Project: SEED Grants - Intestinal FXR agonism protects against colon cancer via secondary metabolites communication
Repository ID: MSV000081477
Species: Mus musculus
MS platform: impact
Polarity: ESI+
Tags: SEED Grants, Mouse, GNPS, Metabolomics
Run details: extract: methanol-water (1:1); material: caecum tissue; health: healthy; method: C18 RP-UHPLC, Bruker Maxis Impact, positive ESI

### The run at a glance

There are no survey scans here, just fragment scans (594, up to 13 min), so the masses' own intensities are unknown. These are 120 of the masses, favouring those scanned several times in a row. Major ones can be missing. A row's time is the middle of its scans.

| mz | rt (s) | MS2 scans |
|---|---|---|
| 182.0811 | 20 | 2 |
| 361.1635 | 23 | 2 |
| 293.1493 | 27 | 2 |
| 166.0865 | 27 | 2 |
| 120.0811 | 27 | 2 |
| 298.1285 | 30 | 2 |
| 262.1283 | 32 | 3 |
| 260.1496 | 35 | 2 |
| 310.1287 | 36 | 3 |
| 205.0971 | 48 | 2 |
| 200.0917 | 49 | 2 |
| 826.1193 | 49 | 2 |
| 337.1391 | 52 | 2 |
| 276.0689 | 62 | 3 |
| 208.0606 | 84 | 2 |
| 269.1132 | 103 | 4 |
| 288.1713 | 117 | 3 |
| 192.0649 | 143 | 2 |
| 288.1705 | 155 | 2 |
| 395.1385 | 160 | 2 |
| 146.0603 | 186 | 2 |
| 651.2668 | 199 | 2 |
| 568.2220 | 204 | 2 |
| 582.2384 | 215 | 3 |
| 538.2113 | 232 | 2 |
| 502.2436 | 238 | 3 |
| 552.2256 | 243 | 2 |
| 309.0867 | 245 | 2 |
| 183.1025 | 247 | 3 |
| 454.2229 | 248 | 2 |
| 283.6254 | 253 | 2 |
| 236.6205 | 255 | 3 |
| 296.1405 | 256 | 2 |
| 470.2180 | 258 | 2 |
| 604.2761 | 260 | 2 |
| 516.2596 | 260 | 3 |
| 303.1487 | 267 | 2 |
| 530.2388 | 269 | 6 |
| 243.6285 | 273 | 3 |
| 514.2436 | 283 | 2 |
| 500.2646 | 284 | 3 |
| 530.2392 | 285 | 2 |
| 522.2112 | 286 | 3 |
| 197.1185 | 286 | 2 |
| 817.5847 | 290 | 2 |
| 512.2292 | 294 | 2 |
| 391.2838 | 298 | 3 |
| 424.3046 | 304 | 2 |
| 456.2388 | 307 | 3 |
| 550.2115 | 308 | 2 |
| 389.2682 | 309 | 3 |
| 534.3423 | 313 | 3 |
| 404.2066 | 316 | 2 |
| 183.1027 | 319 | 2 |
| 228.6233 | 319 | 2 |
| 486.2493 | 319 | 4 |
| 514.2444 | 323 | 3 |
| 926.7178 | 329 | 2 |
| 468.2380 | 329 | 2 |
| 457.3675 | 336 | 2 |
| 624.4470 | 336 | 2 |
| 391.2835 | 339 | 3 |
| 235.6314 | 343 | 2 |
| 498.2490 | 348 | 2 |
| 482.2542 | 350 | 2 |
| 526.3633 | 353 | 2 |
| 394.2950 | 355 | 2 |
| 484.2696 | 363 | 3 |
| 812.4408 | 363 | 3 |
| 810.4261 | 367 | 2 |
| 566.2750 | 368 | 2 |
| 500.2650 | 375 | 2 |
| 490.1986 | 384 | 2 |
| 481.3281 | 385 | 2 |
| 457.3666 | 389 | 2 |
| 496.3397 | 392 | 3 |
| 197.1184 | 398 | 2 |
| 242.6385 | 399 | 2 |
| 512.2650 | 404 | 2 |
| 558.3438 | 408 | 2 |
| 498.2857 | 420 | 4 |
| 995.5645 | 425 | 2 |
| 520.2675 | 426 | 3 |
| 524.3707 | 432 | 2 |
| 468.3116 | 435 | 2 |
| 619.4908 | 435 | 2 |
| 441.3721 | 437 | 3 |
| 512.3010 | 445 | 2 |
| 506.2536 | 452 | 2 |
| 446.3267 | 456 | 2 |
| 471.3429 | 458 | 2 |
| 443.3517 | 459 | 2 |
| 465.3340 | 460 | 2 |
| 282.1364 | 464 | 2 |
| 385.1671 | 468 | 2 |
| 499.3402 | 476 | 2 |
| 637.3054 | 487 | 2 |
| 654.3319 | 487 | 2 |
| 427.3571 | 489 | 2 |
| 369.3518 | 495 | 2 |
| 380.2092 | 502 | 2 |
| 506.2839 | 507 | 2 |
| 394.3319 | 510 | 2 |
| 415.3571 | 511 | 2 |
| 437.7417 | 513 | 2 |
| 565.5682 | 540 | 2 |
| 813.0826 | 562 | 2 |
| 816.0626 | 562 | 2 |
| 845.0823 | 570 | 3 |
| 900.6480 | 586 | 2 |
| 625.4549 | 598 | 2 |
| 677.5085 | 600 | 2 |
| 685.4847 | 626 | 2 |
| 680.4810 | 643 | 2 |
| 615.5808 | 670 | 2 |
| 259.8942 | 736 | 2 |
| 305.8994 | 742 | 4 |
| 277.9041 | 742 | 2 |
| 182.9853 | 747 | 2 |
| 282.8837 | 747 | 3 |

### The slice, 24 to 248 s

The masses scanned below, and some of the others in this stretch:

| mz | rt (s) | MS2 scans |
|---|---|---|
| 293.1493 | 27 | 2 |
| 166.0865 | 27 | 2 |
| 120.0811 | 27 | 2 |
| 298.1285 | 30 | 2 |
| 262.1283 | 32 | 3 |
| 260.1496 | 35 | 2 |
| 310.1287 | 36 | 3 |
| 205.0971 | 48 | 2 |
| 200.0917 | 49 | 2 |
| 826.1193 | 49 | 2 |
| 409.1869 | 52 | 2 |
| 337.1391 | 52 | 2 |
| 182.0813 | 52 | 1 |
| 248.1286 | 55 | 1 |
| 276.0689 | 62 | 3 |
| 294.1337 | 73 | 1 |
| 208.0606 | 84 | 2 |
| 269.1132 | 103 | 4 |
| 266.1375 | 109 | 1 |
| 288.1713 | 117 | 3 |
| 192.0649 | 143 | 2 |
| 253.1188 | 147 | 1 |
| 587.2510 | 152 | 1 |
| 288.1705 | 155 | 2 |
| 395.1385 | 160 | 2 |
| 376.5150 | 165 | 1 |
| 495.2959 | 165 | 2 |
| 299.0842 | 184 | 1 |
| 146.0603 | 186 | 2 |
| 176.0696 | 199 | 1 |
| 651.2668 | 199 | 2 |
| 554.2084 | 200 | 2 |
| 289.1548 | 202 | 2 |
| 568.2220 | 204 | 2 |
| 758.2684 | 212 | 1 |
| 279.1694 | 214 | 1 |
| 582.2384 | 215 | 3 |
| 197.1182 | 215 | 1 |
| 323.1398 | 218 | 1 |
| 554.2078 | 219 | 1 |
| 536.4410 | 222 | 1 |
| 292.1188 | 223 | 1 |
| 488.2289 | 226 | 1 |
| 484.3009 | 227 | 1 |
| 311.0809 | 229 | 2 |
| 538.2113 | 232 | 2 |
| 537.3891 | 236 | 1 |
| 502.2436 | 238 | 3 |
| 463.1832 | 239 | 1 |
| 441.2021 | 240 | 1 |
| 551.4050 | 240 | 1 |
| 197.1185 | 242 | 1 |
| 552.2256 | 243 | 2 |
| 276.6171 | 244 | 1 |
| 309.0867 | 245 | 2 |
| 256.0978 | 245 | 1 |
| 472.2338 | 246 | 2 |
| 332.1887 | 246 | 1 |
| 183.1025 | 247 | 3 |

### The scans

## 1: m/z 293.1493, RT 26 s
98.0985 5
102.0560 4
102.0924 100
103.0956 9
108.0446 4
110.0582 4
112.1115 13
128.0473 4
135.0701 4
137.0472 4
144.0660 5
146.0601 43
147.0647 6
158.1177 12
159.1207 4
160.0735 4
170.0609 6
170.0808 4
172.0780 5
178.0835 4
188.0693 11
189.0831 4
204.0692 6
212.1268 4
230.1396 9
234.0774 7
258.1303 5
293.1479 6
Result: Best ion formula, uncertain: C15H21N2O4+. This ion alone may not settle the call.
Annotated peaks:
  102.0924: C5H12NO+
  112.1115: C7H14N+
  144.0660: C6H10NO3+
  146.0601: C9H8NO+
  158.1177: C8H16NO2+
  293.1479: precursor

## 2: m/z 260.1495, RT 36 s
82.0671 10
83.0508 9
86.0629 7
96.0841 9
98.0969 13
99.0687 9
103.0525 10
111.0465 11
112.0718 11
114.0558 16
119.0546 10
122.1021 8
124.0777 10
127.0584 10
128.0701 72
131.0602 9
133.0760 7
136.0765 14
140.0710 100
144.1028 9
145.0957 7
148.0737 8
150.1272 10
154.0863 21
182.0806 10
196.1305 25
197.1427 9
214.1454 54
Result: Composition C12H22NO5+; not identified further. Likely class: Carboxylic acids and derivatives.
Annotated peaks:
  98.0969: C6H12N+
  114.0558: C5H8NO2+
  128.0701: C6H10NO2+
  136.0765: C8H10NO+
  140.0710: C7H10NO2+
  144.1028: C7H14NO2+
  150.1272: C10H16N+
  154.0863: C8H12NO2+
  182.0806: C9H12NO3+

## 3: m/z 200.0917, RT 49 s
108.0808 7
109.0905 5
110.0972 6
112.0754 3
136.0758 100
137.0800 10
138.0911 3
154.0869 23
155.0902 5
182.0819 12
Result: Ion C9H14NO4+, likely [M+H]+ of C9H13NO4; structure open.
Annotated peaks:
  108.0808: C7H10N+ (loss of C2H4O4)
  110.0972: C7H12N+ (loss of C2H2O4)
  136.0758: C8H10NO+ (loss of CH2O2 + H2O)
  154.0869: C8H12NO2+ (loss of CH2O2)
  182.0819: C9H12NO3+ (loss of H2O)

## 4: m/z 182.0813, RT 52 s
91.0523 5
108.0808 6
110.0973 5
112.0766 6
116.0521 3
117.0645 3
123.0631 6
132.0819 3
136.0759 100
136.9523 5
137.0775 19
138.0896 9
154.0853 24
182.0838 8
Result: Appears at about the same time as scan 3, and the two masses fit one molecule, C9H13NO4, as [M+H]+ there and [M+H-H2O]+ here. The ion is then C9H12NO3+.
Annotated peaks:
  108.0808: C7H10N+ (loss of C2H2O3)
  110.0973: C7H12N+ (loss of C2O3)
  112.0766: C6H10NO+ (loss of C3H2O2)
  136.0759: C8H10NO+ (loss of CH2O2)

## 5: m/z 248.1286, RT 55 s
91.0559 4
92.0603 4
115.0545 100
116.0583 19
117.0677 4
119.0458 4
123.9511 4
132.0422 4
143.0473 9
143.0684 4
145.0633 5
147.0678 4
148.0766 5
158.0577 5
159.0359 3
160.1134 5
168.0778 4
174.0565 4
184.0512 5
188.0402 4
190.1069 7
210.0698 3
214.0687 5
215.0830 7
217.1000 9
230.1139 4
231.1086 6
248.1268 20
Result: Composition C14H18NO3+; not identified further.
Annotated peaks:
  115.0545: C9H7+
  148.0766: C9H10NO+
  248.1268: precursor

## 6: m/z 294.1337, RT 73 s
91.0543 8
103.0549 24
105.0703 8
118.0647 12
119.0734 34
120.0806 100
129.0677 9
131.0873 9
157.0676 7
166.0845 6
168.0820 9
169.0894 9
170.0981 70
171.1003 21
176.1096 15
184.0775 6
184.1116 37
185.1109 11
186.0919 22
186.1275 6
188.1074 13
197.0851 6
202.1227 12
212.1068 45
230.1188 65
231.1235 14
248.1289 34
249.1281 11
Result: Ion C15H20NO5+, likely [M+H]+ of C15H19NO5; structure open. Likely class: Carboxylic acids and derivatives.
Structure candidates for C15H19NO5 [M+H]+, most likely first:
  CC(=O)C(CCC(=O)O)NC(Cc1ccccc1)C(=O)O (in silico), p=0.17
  other, p=0.83
Annotated peaks:
  91.0543: C7H7+
  103.0549: C8H7+
  105.0703: C8H9+
  118.0647: C8H8N+
  119.0734: C8H9N+•
  120.0806: C8H10N+
  184.1116: C13H14N+
  186.0919: C12H12NO+
  186.1275: C13H16N+
  188.1074: C12H14NO+
  202.1227: C13H16NO+ (loss of C2H4O4)
  212.1068: C14H14NO+
  248.1289: C14H18NO3+ (loss of CH2O2)

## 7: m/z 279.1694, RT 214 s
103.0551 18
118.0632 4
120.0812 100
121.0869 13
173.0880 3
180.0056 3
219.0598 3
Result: Ion C15H23N2O3+, likely [M+H]+ of C15H22N2O3; structure open. Likely class: Carboxylic acids and derivatives. A better scan would help confirm this.
Annotated peaks:
  103.0551: C8H7+
  120.0812: C8H10N+

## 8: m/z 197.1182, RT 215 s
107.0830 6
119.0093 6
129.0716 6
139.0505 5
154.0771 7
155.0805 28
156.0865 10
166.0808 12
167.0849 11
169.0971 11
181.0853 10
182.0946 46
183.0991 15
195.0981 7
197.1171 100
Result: No formula scored well. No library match.

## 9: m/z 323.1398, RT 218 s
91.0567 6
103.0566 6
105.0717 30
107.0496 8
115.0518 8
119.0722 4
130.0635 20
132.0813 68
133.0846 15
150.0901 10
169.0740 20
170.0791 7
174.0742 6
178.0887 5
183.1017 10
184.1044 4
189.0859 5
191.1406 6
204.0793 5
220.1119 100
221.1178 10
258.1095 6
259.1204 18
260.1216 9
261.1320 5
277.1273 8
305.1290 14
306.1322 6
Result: Ion C19H19N2O3+, likely [M+H]+ of C19H18N2O3; structure open.
Structure candidates for C19H18N2O3 [M+H]+, most likely first:
  O=C(CNC(Cc1ccccc1)C(=O)O)c1c[nH]c2ccccc12 (in silico), p=0.16
  other, p=0.84
Annotated peaks:
  107.0496: C7H7O+
  132.0813: C9H10N+
  169.0740: C8H11NO3+•
  220.1119: C16H14N+
  259.1204: C15H17NO3+•
  305.1290: C19H17N2O2+ (loss of H2O)

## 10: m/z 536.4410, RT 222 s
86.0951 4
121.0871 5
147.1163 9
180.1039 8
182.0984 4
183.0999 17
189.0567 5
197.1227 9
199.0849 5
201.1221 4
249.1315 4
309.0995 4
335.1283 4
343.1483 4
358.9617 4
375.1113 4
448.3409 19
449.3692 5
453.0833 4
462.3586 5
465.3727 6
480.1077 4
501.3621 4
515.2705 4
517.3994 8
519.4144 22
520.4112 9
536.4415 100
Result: Best ion formula, uncertain: C31H58N3O4+.

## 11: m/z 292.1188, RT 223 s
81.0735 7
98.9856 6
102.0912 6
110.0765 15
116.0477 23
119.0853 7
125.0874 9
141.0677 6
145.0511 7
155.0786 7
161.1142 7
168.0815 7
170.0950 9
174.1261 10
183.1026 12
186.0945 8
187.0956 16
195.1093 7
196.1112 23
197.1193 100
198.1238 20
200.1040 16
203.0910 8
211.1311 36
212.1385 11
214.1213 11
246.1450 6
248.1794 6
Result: Ion C15H18NO5+, likely [M+H]+ of C15H17NO5; structure open. A better scan would help confirm this.
Annotated peaks:
  102.0912: C5H12NO+
  119.0853: C9H11+
  168.0815: C12H10N+
  183.1026: C10H15O3+
  187.0956: C9H15O4+
  196.1112: C14H14N+ (loss of CH4O5)
  197.1193: C14H15N+•
  203.0910: C9H15O5+ (loss of C6H3N)

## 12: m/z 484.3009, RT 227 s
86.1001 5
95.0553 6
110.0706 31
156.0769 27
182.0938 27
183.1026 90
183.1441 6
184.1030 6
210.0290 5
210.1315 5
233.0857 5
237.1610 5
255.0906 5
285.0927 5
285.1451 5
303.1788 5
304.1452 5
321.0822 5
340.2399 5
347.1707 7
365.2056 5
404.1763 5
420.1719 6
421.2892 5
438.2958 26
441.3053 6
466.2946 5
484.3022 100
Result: Losses from the precursor: CH2O2 to 438.2958. Fragments with one fitting formula: 156.0769 C6H10N3O2+. No formula scored well. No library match.

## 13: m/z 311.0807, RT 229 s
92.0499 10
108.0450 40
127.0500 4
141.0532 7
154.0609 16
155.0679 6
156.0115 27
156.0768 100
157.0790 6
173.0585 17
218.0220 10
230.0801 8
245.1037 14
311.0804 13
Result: Likely Sulfadimethoxine, COc1cc(NS(=O)(=O)c2ccc(N)cc2)nc(OC)n1 (C12H14N4O4S, [M+H]+). Likely class: Benzene and substituted derivatives.
Structure candidates for C12H14N4O4S [M+H]+, most likely first:
  Sulfadimethoxine, COc1cc(NS(=O)(=O)c2ccc(N)cc2)nc(OC)n1, p=0.78
  sulphamoprine, COc1cc(OC)nc(NS(=O)(=O)c2ccc(N)cc2)n1, p=0.09
  Sulfadoxine, COc1ncnc(NS(=O)(=O)c2ccc(N)cc2)c1OC, p=0.05
  other, p=0.08
Annotated peaks:
  92.0499: C6H6N+ (piece *c1ccc(N)cc1)
  108.0450: C6H6NO+
  127.0500: C5H7N2O2+
  154.0609: C6H8N3O2+ (piece *Nc1cc(OC)nc(OC)n1)
  156.0115: C6H6NO2S+ (piece *S(=O)(=O)c1ccc(N)cc1)
  156.0768: C6H10N3O2+ (piece *Nc1cc(OC)nc(OC)n1)
  173.0585: C9H7N3O+•
  245.1037: C12H13N4O2+ (loss of H2O2S)
  311.0804: precursor

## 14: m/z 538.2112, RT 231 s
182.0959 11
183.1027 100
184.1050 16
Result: Best ion formula, uncertain: C22H36NO14+. A better scan would help confirm this.

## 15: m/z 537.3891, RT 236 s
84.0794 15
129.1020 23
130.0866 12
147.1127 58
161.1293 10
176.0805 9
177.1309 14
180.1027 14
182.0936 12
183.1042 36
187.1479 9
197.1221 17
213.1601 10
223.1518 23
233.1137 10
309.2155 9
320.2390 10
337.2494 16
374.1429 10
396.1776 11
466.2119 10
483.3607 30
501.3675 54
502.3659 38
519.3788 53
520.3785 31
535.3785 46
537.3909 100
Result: Ion C30H53N2O6+, likely [M+H]+ of C30H52N2O6; structure open.

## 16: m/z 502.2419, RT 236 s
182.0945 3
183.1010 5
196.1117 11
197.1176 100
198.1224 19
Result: Best ion formula, uncertain: C27H36NO8+. A better scan would help confirm this.
Annotated peaks:
  183.1010: C10H15O3+
  196.1117: C14H14N+
  197.1176: C11H17O3+

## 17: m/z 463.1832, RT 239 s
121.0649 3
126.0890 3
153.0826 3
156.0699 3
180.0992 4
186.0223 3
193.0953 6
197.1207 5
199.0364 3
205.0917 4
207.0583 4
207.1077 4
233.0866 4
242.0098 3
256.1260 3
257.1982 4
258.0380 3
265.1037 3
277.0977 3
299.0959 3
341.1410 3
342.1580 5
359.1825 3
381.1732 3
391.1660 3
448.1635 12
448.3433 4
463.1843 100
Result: Best ion formula, uncertain: C24H28N2NaO6+. This ion alone may not settle the call.
Annotated peaks:
  121.0649: C8H9O+
  126.0890: C5H13NNaO+
  180.0992: C8H15NNaO2+
  193.0953: C8H14N2NaO2+
  197.1207: C14H15N+•
  199.0364: C10H8NaO3+
  207.0583: C4H12N2NaO6+
  258.0380: C11H9NNaO5+
  265.1037: C12H18NaO5+
  277.0977: C17H13N2O2+
  341.1410: C23H19NO2+•
  391.1660: C23H23N2O4+
  463.1843: precursor

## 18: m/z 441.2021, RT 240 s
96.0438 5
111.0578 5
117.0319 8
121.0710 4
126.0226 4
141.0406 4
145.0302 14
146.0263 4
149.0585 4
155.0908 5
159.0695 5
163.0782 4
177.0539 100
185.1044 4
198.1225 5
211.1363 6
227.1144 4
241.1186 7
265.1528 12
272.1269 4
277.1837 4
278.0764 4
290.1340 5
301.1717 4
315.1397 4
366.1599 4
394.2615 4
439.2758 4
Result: Likely Diferuloyl putrescine, COc1cc(C=CC(=O)NCCCCNC(=O)C=Cc2ccc(O)c(OC)c2)ccc1O or a close isomer (C24H28N2O6, [M+H]+). Likely class: Cinnamic acids and derivatives.
Structure candidates for C24H28N2O6 [M+H]+, most likely first:
  Diferuloyl putrescine, COc1cc(C=CC(=O)NCCCCNC(=O)C=Cc2ccc(O)c(OC)c2)ccc1O, p=0.47
  other, p=0.53
Annotated peaks:
  96.0438: C5H6NO+
  177.0539: C10H9O3+
  241.1186: C11H17N2O4+

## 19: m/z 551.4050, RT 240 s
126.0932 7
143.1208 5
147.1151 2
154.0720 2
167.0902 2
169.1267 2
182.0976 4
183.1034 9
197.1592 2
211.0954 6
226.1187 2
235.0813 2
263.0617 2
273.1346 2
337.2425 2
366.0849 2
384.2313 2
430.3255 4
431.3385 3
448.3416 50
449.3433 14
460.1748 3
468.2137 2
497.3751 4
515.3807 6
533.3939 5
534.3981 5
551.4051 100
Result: Composition C31H55N2O6+; not identified further. A better scan would help confirm this.
Structure candidates for C31H54N2O6 [M+H]+, most likely first:
  Murecholamide, CC(=O)N(O)CCCCCNC(=O)CCC(C)C1CCC2C3C(O)CC4CC(O)CCC4(C)C3CC(O)C12C, p=0.11
  COC(=O)C(CCCCN)NC(=O)CCC(C)C1CCC2C3C(O)CC4CC(O)CCC4(C)C3CC(O)C12C (in silico), p=0.03
  other, p=0.86
Annotated peaks:
  183.1034: C13H13N+•
  431.3385: C24H47O6+
  448.3416: C27H46NO4+
  497.3751: C31H49N2O3+ (loss of 3 H2O)
  533.3939: C31H53N2O5+ (loss of H2O)
  551.4051: precursor

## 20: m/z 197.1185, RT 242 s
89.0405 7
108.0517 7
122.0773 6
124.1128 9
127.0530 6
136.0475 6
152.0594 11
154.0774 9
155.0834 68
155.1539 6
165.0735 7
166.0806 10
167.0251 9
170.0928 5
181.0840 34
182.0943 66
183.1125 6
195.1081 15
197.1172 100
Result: Fragments with one fitting formula: 124.1128 C8H14N+. No formula scored well. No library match.

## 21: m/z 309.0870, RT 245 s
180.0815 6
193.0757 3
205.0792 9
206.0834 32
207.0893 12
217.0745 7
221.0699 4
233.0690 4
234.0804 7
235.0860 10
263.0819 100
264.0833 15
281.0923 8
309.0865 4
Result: Likely Flazin, O=C(O)c1cc2c([nH]c3ccccc32)c(-c2ccc(CO)o2)n1 (C17H12N2O4, [M+H]+). Likely class: Harmala alkaloids.
Structure candidates for C17H12N2O4 [M+H]+, most likely first:
  Flazin, O=C(O)c1cc2c([nH]c3ccccc32)c(-c2ccc(CO)o2)n1, p=0.80
  other, p=0.20
Annotated peaks:
  180.0815: C13H10N+
  206.0834: C14H10N2+•
  235.0860: C15H11N2O+ (loss of C2H2O3)
  263.0819: C16H11N2O2+ (loss of CH2O2)
  281.0923: C16H13N2O3+ (loss of CO)
  309.0865: precursor

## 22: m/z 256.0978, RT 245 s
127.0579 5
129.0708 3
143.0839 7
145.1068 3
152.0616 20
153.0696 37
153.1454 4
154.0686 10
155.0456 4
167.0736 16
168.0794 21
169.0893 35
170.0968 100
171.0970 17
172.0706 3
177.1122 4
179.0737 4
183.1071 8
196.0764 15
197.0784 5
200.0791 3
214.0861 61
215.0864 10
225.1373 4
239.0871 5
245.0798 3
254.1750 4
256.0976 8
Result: Tentatively 4-(4-acetamidophenyl)benzoic acid, CC(=O)Nc1ccc(-c2ccc(C(=O)O)cc2)cc1 (C15H13NO3, [M+H]+). Likely class: Benzene and substituted derivatives.
Structure candidates for C15H13NO3 [M+H]+, most likely first:
  4-(4-acetamidophenyl)benzoic acid, CC(=O)Nc1ccc(-c2ccc(C(=O)O)cc2)cc1, p=0.59
  4-(3-acetamidophenyl)benzoic acid, CC(=O)Nc1cccc(-c2ccc(C(=O)O)cc2)c1, p=0.03
  other, p=0.38
Annotated peaks:
  152.0616: C12H8+•
  153.0696: C12H9+
  167.0736: C12H9N+•
  169.0893: C12H11N+•
  170.0968: C12H12N+ (loss of C3H2O3)
  196.0764: C13H10NO+ (loss of C2H4O2)
  214.0861: C13H12NO2+ (loss of C2H2O)
  256.0976: precursor

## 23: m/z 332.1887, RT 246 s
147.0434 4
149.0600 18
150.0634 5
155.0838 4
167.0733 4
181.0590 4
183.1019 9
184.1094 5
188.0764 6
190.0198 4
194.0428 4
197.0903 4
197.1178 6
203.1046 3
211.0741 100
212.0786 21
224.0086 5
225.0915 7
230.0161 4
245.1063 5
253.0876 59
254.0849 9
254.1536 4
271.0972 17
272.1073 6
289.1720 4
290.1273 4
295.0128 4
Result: Best ion formula, uncertain: C16H30NO4S+. A better scan would help confirm this. Some main peaks are unassigned, so the spectrum may be mixed.

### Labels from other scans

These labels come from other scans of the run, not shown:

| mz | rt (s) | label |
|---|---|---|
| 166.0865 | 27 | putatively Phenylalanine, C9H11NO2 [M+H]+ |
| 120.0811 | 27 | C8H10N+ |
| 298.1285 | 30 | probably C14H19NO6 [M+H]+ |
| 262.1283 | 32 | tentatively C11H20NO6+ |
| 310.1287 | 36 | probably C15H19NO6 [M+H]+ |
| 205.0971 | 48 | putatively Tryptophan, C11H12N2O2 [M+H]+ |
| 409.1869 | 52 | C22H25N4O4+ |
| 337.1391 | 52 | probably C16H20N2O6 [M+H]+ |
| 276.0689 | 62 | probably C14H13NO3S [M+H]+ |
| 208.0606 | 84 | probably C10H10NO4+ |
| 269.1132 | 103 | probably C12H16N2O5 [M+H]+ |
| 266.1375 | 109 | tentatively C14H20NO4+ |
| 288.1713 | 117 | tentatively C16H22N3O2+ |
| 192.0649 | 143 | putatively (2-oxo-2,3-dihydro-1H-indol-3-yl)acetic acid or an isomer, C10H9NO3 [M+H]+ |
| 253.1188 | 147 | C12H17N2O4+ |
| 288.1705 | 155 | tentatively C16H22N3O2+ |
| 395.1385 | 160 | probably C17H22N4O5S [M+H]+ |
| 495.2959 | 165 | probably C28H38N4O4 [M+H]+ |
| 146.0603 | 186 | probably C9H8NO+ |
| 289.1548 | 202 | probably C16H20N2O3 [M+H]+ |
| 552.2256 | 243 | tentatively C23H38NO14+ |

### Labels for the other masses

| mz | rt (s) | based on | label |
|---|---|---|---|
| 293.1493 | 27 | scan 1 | tentatively C15H21N2O4+ |
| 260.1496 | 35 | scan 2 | C12H22NO5+ |
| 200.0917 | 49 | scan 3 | probably C9H13NO4 [M+H]+ |
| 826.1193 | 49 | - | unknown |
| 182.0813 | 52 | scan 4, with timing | probably [M+H-H2O]+ of the molecule that gives 200.0917 (C9H13NO4) |
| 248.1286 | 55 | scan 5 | C14H18NO3+ |
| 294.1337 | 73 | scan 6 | probably C15H19NO5 [M+H]+ |
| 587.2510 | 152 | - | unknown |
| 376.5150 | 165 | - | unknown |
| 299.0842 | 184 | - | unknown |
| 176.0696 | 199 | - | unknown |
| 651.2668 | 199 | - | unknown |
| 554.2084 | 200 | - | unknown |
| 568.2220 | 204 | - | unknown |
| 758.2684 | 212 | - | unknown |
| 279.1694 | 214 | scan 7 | probably C15H22N2O3 [M+H]+ |
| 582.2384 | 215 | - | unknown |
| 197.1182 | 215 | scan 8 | unknown |
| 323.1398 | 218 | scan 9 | probably C19H18N2O3 [M+H]+ |
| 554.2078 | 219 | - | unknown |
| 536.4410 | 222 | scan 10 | tentatively C31H58N3O4+ |
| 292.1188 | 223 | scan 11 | probably C15H17NO5 [M+H]+ |
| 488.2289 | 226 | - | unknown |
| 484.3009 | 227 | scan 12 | unknown |
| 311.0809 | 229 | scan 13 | likely Sulfadimethoxine, C12H14N4O4S [M+H]+, often an added standard |
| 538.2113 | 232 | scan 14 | tentatively C22H36NO14+ |
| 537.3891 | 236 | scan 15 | probably C30H52N2O6 [M+H]+ |
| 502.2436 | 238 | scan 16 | tentatively C27H36NO8+ |
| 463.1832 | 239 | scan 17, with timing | probably [M+Na]+ of the molecule that gives 441.2021 (likely Diferuloyl putrescine or an isomer) |
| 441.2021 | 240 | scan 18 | likely Diferuloyl putrescine or an isomer, C24H28N2O6 [M+H]+ |
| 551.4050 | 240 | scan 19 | probably C31H55N2O6+ |
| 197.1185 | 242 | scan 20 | unknown |
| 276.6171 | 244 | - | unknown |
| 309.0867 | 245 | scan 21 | likely Flazin, C17H12N2O4 [M+H]+ |
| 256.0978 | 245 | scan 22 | tentatively 4-(4-acetamidophenyl)benzoic acid, C15H13NO3 [M+H]+ |
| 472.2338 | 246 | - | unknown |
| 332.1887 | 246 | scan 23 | tentatively C16H30NO4S+ (the spectrum may be mixed) |
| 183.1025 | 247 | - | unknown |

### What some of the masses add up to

- At 49 s, 2 masses probably come from one molecule, C9H13NO4: 200.0917 [M+H]+ and 182.0813 [M+H-H2O]+.
- At 240 s, 2 masses probably come from one molecule, likely Diferuloyl putrescine or an isomer (C24H28N2O6): 441.2021 [M+H]+ and 463.1832 [M+Na]+.